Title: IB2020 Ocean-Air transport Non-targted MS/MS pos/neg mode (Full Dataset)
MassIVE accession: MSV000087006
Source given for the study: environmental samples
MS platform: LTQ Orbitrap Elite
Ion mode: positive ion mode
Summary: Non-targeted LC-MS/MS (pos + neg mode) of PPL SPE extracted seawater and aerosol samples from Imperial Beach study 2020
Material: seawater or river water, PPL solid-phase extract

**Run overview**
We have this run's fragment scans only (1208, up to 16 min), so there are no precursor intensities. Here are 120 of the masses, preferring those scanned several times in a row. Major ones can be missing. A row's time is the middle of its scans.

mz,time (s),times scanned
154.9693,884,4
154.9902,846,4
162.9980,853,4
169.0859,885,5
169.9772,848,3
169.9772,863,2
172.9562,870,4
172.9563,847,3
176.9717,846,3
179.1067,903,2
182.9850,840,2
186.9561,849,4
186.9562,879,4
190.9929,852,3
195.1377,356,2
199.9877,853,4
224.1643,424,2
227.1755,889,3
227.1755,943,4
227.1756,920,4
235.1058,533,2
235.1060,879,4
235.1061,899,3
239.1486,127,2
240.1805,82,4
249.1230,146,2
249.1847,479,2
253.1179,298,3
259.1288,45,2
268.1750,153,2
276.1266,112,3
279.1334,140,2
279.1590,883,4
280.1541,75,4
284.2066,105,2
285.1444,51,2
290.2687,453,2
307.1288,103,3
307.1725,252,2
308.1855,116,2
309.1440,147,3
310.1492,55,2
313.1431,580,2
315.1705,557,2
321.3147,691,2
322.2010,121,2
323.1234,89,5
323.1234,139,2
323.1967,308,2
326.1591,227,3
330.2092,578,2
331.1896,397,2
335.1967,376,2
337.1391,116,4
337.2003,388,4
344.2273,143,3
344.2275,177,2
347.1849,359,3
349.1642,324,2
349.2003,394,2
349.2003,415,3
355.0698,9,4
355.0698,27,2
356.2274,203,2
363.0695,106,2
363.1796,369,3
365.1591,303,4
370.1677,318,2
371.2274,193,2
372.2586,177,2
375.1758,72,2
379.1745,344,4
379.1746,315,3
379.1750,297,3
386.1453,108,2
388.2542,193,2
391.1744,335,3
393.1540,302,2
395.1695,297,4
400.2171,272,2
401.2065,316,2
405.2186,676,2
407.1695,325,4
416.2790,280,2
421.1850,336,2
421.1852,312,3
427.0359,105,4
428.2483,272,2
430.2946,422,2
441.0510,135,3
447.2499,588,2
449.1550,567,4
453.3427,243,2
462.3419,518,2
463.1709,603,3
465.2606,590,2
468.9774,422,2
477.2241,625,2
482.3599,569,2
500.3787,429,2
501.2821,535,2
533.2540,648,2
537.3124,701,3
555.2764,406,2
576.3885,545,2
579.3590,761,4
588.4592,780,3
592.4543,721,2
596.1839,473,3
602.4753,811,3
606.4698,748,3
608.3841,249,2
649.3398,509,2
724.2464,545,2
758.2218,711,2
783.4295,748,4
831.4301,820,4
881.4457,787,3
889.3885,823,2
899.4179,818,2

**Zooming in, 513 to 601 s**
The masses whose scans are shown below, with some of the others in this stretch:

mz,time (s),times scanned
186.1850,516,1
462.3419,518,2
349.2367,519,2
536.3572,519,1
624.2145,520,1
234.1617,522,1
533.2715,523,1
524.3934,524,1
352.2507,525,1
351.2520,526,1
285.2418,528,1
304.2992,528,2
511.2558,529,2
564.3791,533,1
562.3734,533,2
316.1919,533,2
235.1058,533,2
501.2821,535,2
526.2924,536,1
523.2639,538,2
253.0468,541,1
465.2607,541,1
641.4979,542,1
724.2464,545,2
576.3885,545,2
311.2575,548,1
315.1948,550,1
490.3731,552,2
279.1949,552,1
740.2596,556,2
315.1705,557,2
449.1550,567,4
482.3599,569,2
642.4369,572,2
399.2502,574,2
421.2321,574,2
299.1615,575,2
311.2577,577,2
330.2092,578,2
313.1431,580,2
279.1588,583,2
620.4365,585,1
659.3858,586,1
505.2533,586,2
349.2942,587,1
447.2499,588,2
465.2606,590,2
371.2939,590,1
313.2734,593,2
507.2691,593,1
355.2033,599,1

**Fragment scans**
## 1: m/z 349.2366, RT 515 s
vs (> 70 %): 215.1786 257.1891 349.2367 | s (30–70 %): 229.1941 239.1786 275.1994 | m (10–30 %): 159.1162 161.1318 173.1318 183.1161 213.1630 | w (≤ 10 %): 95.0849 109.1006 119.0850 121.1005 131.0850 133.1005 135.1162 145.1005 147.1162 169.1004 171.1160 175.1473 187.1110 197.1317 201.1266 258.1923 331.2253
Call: Ion formula C21H33O4+; adduct and structure open. Confidence 1.00.
Assigned peaks:
- 349.2367 C21H33O4+ precursor
- 331.2253 C21H31O3+
- 275.1994 C18H27O2+
- 257.1891 C18H25O+
- 239.1786 C18H23+
- 229.1941 C17H25+
- 215.1786 C16H23+
- 213.1630 C16H21+
- 201.1266 C14H17O+
- 187.1110 C13H15O+
- 183.1161 C14H15+
- 175.1473 C13H19+
- 173.1318 C13H17+
- 171.1160 C13H15+
- 169.1004 C13H13+
- 161.1318 C12H17+
- 159.1162 C12H15+
- 147.1162 C11H15+
- 145.1005 C11H13+
- 135.1162 C10H15+
- 133.1005 C10H13+
- 131.0850 C10H11+
- 121.1005 C9H13+
- 119.0850 C9H11+
- 109.1006 C8H13+
- 95.0849 C7H11+

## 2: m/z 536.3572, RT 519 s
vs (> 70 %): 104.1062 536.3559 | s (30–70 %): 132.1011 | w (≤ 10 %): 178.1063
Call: [M+H]+ of C30H49NO7; a weak lead is LDGCC 20:5, CCC=CCC=CCC=CCC=CCC=CCCCC(=O)OCC(O)COC(OCC[N+](C)(C)C)C(=O)[O-] or something close to it. A better scan would help confirm this. Confidence 0.53.
Assigned peaks:
- 536.3559 C30H50NO7+ precursor
- 178.1063 C7H16NO4+
- 132.1011 C6H14NO2+
- 104.1062 C5H14NO+

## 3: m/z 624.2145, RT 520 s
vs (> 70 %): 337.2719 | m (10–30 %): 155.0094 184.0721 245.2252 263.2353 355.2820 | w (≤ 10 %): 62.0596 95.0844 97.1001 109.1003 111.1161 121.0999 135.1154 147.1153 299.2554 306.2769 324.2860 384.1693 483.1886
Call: Low-mass fragments fit 109.1003 C8H13+, 62.0596 C2H8NO+.

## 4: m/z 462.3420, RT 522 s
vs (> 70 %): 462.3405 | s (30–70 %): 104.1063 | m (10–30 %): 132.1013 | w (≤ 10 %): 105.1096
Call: [M+H]+ of C24H47NO7; a weak lead is LDGCC 14:0, CCCCCCCCCCCCCC(=O)OCC(O)COC(OCC[N+](C)(C)C)C(=O)[O-] or something close to it. Confidence 0.63.
Assigned peaks:
- 462.3405 C24H48NO7+ precursor
- 132.1013 C6H14NO2+
- 104.1063 C5H14NO+

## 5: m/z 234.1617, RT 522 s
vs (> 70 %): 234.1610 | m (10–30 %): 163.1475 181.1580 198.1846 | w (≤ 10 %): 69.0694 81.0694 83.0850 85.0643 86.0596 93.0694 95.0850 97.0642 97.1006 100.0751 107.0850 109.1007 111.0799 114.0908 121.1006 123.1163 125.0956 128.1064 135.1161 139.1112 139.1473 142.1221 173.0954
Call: Best ion formula, uncertain: C12H25ClNO+. Confidence 0.79.
Assigned peaks:
- 234.1610 C12H25ClNO+ precursor
- 198.1846 C12H24NO+
- 142.1221 C8H16NO+
- 139.1473 C10H19+
- 128.1064 C7H14NO+
- 125.0956 C8H13O+
- 123.1163 C9H15+
- 121.1006 C9H13+
- 114.0908 C6H12NO+
- 111.0799 C7H11O+
- 109.1007 C8H13+
- 107.0850 C8H11+
- 100.0751 C5H10NO+
- 97.1006 C7H13+
- 97.0642 C6H9O+
- 95.0850 C7H11+
- 93.0694 C7H9+
- 86.0596 C4H8NO+
- 85.0643 C5H9O+
- 83.0850 C6H11+
- 81.0694 C6H9+
- 69.0694 C5H9+

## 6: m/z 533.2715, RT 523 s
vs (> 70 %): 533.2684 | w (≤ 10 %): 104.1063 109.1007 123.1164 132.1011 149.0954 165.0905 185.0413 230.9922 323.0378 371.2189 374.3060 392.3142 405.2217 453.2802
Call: Low-mass fragments fit 165.0905 C10H13O2+, 149.0954 C10H13O+, 132.1011 C6H14NO2+, 123.1164 C9H15+, 109.1007 C8H13+, 104.1063 C5H14NO+.

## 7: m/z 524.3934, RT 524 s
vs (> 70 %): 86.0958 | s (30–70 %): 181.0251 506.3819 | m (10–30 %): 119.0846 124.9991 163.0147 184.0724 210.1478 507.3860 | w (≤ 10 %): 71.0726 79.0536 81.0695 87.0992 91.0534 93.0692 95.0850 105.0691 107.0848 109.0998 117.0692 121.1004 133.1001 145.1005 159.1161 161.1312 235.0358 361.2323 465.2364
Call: Best ion formula, uncertain: C30H54NO6+. A better scan would help confirm this. Confidence 0.88.
Assigned peaks:
- 506.3819 C30H52NO5+
- 210.1478 C12H20NO2+
- 161.1312 C12H17+
- 159.1161 C12H15+
- 145.1005 C11H13+
- 133.1001 C10H13+
- 121.1004 C9H13+
- 119.0846 C9H11+
- 117.0692 C9H9+
- 109.0998 C8H13+
- 107.0848 C8H11+
- 105.0691 C8H9+
- 95.0850 C7H11+
- 93.0692 C7H9+
- 91.0534 C7H7+
- 86.0958 C5H12N+
- 81.0695 C6H9+
- 79.0536 C6H7+

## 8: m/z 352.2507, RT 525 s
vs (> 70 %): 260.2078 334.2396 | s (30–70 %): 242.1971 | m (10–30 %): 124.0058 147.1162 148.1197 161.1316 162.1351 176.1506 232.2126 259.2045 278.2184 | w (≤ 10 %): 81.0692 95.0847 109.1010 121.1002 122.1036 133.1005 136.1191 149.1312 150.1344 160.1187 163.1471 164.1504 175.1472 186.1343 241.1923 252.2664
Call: Losses from the precursor: H2O to 334.2396. Low-mass fragments fit 163.1471 C12H19+, 161.1316 C12H17+, 149.1312 C11H17+, 147.1162 C11H15+, 133.1005 C10H13+, 121.1002 C9H13+, 109.1010 C8H13+, 95.0847 C7H11+, 81.0692 C6H9+.

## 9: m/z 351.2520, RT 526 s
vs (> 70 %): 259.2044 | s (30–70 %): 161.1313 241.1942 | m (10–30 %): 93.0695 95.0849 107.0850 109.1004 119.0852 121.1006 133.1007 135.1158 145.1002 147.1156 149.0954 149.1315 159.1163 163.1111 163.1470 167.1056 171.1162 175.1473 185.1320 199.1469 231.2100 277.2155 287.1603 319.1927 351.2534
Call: Probably MG 18:4, C21H34O4, as [M+H]+. Confidence 0.70.
Assigned peaks:
- 351.2534 C21H35O4+ precursor
- 277.2155 C18H29O2+
- 259.2044 C18H27O+
- 241.1942 C18H25+
- 231.2100 C17H27+
- 185.1320 C14H17+
- 175.1473 C13H19+
- 171.1162 C13H15+
- 167.1056 C10H15O2+
- 163.1470 C12H19+
- 163.1111 C11H15O+
- 161.1313 C12H17+
- 159.1163 C12H15+
- 149.1315 C11H17+
- 149.0954 C10H13O+
- 147.1156 C11H15+
- 145.1002 C11H13+
- 135.1158 C10H15+
- 133.1007 C10H13+
- 121.1006 C9H13+
- 119.0852 C9H11+
- 109.1004 C8H13+
- 107.0850 C8H11+
- 95.0849 C7H11+
- 93.0695 C7H9+

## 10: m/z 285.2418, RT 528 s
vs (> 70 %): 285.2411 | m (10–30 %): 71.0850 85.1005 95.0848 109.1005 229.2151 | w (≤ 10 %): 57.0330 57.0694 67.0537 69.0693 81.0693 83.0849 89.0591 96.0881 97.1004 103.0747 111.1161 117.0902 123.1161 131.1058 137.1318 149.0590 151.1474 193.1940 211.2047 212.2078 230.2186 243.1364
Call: Ion formula C17H33O3+; adduct and structure open. Confidence 1.00. Likely class: Glycerolipids.
Assigned peaks:
- 285.2411 C17H33O3+ precursor
- 229.2151 C14H29O2+
- 211.2047 C14H27O+
- 193.1940 C14H25+
- 151.1474 C11H19+
- 137.1318 C10H17+
- 131.1058 C7H15O2+
- 123.1161 C9H15+
- 117.0902 C6H13O2+
- 111.1161 C8H15+
- 109.1005 C8H13+
- 103.0747 C5H11O2+
- 97.1004 C7H13+
- 95.0848 C7H11+
- 85.1005 C6H13+
- 83.0849 C6H11+
- 81.0693 C6H9+
- 71.0850 C5H11+
- 69.0693 C5H9+
- 67.0537 C5H7+
- 57.0694 C4H9+
- 57.0330 C3H5O+

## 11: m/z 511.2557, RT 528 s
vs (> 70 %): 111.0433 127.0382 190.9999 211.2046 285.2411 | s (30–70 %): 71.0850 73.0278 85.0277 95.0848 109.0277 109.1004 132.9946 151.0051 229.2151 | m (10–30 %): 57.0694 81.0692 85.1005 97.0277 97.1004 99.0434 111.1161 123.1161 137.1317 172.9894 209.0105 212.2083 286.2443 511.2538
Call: Tentatively the lipid SQMG 14:0 (C23H44O11S, [M+H-H2O]+). Confidence 0.51.
Assigned peaks:
- 511.2538 C23H43O10S+ precursor
- 285.2411 C17H33O3+
- 229.2151 C14H29O2+
- 211.2046 C14H27O+
- 209.0105 C6H9O6S+
- 190.9999 C6H7O5S+
- 172.9894 C6H5O4S+
- 151.0051 C4H7O4S+
- 137.1317 C10H17+
- 132.9946 C4H5O3S+
- 127.0382 C6H7O3+
- 123.1161 C9H15+
- 111.1161 C8H15+
- 111.0433 C6H7O2+
- 109.1004 C8H13+
- 109.0277 C6H5O2+
- 99.0434 C5H7O2+
- 97.1004 C7H13+
- 97.0277 C5H5O2+
- 95.0848 C7H11+
- 85.1005 C6H13+
- 85.0277 C4H5O2+
- 81.0692 C6H9+
- 73.0278 C3H5O2+
- 71.0850 C5H11+
- 57.0694 C4H9+

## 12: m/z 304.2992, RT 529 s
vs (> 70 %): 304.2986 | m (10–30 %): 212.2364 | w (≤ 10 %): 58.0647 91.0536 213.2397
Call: [M]+ of C21H38N: Benzododecinium, CCCCCCCCCCCC[N+](C)(C)Cc1ccccc1, or an isomer much like it. Confidence 0.97.
Assigned peaks:
- 304.2986 C21H38N+ precursor
- 212.2364 C14H30N+
- 91.0536 C7H7+
- 58.0647 C3H8N+

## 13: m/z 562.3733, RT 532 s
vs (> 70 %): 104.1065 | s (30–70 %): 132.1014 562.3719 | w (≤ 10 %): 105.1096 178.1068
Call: [M+H]+ of C32H51NO7; a weak lead is LDGCC 22:6, CCC=CCC=CCC=CCC=CCC=CCC=CCCC(=O)OCC(O)COC(OCC[N+](C)(C)C)C(=O)[O-] or something close to it. Confidence 0.66.
Assigned peaks:
- 562.3719 C32H52NO7+ precursor
- 178.1068 C7H16NO4+
- 132.1014 C6H14NO2+
- 104.1065 C5H14NO+

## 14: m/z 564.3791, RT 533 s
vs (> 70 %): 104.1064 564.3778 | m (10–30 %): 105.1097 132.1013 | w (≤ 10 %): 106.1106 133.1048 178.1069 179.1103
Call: Low-mass fragments fit 132.1013 C6H14NO2+, 104.1064 C5H14NO+. Ranked ion formulas (unconfirmed): C34H50N3O4+, score 0.17.

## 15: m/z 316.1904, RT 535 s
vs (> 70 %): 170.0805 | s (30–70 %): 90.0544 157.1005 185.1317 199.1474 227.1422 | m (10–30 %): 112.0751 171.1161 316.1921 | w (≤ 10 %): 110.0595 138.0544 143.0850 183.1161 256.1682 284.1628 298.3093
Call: Ion formula C19H26NO3+; adduct and structure open. Confidence 0.99.
Assigned peaks:
- 316.1921 C19H26NO3+ precursor
- 284.1628 C18H22NO2+
- 256.1682 C17H22NO+
- 227.1422 C16H19O+
- 199.1474 C15H19+
- 185.1317 C14H17+
- 183.1161 C14H15+
- 171.1161 C13H15+
- 170.0805 C8H12NO3+
- 157.1005 C12H13+
- 143.0850 C11H11+
- 138.0544 C7H8NO2+
- 112.0751 C6H10NO+
- 110.0595 C6H8NO+
- 90.0544 C3H8NO2+

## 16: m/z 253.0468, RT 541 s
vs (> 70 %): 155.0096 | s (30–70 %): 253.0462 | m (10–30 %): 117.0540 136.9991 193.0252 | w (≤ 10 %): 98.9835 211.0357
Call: Losses from the precursor: C2H4O2 to 193.0252. Ranked ion formulas (unconfirmed): C8H14O7P+, score 0.56; C13H10NaO4+, score 0.31; C10H14KO5+, score 0.10. If right, neutral C8H13O7P, [M+H]+. Assuming C8H14O7P+: fragments: 211.0357 C6H12O6P+, 193.0252 C6H10O5P+, 155.0096 C3H8O5P+, 136.9991 C3H6O4P+, 117.0540 C5H9O3+, 98.9835 H4O4P+.

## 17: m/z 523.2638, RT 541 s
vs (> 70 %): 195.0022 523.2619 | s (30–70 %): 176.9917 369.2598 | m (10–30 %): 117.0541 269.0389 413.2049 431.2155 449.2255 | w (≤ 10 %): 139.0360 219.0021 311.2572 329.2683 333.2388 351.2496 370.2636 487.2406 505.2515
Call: Tentatively the lipid LPG 16:0;O (C22H45O10P, [M+Na]+). Confidence 0.78.
Assigned peaks:
- 523.2619 C22H45NaO10P+ precursor
- 505.2515 C22H43NaO9P+
- 449.2255 C19H39NaO8P+
- 431.2155 C19H37NaO7P+
- 369.2598 C19H38NaO5+
- 351.2496 C19H36NaO4+
- 311.2572 C19H35O3+
- 269.0389 C6H15NaO8P+
- 219.0021 C5H9NaO6P+
- 195.0022 C3H9NaO6P+
- 176.9917 C3H7NaO5P+
- 139.0360 C5H8NaO3+
- 117.0541 C5H9O3+

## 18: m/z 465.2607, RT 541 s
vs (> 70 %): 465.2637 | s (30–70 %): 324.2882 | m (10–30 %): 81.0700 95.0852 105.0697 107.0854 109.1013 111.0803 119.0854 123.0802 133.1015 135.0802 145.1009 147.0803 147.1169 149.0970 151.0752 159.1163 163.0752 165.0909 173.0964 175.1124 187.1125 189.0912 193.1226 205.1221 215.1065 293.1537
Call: Low-mass fragments fit 159.1163 C12H15+, 145.1009 C11H13+, 135.0802 C9H11O+, 123.0802 C8H11O+, 119.0854 C9H11+, 111.0803 C7H11O+, 107.0854 C8H11+, 105.0697 C8H9+, 95.0852 C7H11+, 81.0700 C6H9+.

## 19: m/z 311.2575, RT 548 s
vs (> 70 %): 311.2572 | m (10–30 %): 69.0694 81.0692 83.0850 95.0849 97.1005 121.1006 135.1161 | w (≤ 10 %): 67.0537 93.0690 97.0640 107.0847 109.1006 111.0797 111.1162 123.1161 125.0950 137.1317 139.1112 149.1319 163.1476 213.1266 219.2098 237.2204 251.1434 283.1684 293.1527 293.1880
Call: Ion formula C19H35O3+; adduct and structure open. Confidence 1.00.
Assigned peaks:
- 311.2572 C19H35O3+ precursor
- 237.2204 C16H29O+
- 219.2098 C16H27+
- 163.1476 C12H19+
- 149.1319 C11H17+
- 139.1112 C9H15O+
- 137.1317 C10H17+
- 135.1161 C10H15+
- 125.0950 C8H13O+
- 123.1161 C9H15+
- 121.1006 C9H13+
- 111.1162 C8H15+
- 111.0797 C7H11O+
- 109.1006 C8H13+
- 107.0847 C8H11+
- 97.1005 C7H13+
- 97.0640 C6H9O+
- 95.0849 C7H11+
- 93.0690 C7H9+
- 83.0850 C6H11+
- 81.0692 C6H9+
- 69.0694 C5H9+
- 67.0537 C5H7+

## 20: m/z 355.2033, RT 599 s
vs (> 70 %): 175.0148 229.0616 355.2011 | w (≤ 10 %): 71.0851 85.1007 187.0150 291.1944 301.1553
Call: Likely formula C19H31O4P ([M+H]+, ion C19H32O4P+). Confidence 0.91.
Assigned peaks:
- 355.2011 C19H32O4P+ precursor
- 301.1553 C15H26O4P+
- 229.0616 C10H14O4P+
- 187.0150 C7H8O4P+
- 175.0148 C6H8O4P+
- 85.1007 C6H13+
- 71.0851 C5H11+

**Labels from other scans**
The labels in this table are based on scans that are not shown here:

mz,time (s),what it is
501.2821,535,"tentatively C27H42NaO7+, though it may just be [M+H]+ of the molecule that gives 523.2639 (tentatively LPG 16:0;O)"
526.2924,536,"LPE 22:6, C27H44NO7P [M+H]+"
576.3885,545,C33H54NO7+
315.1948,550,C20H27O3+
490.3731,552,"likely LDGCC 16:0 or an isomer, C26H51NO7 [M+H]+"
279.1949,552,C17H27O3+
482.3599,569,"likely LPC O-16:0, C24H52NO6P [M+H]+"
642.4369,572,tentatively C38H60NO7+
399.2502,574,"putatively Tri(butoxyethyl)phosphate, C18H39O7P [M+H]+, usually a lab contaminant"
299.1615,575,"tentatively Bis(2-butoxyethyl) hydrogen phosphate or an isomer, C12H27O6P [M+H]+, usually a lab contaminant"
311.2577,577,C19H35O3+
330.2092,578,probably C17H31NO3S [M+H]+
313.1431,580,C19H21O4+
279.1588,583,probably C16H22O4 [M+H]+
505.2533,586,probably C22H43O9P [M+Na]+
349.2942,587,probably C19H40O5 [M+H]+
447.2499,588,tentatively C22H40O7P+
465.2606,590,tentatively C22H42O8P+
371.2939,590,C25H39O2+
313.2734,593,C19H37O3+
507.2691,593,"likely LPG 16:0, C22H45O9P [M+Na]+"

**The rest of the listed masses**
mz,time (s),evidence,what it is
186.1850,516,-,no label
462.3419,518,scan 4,"tentatively LDGCC 14:0 or an isomer, C24H47NO7 [M+H]+"
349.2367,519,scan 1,C21H33O4+
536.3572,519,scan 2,"tentatively LDGCC 20:5 or an isomer, C30H49NO7 [M+H]+"
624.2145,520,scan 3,no label
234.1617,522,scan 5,tentatively C12H25ClNO+
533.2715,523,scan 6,no label
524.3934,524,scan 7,tentatively C30H54NO6+
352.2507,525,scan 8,no label
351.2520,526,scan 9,"likely MG 18:4, C21H34O4 [M+H]+"
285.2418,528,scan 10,C17H33O3+
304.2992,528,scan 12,"Benzododecinium or an isomer, C21H38N [M]+, usually a lab contaminant"
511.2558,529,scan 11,"tentatively SQMG 14:0, C23H44O11S [M+H-H2O]+"
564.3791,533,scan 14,no label
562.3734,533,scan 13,"tentatively LDGCC 22:6 or an isomer, C32H51NO7 [M+H]+"
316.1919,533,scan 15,C19H26NO3+
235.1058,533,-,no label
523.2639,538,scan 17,"tentatively LPG 16:0;O, C22H45O10P [M+Na]+"
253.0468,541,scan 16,no label
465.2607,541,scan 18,no label
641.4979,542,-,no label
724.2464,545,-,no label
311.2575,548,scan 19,C19H35O3+
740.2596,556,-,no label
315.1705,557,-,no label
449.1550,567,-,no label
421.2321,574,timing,"probably [M+Na]+ of the molecule that gives 399.2502 (putatively Tri(butoxyethyl)phosphate), usually a lab contaminant"
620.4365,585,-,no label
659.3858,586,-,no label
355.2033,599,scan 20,probably C19H31O4P [M+H]+

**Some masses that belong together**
- At 574 s, 2 masses probably come from one molecule, putatively Tri(butoxyethyl)phosphate (C18H39O7P), usually a lab contaminant: 399.2502 [M+H]+ and 421.2321 [M+Na]+.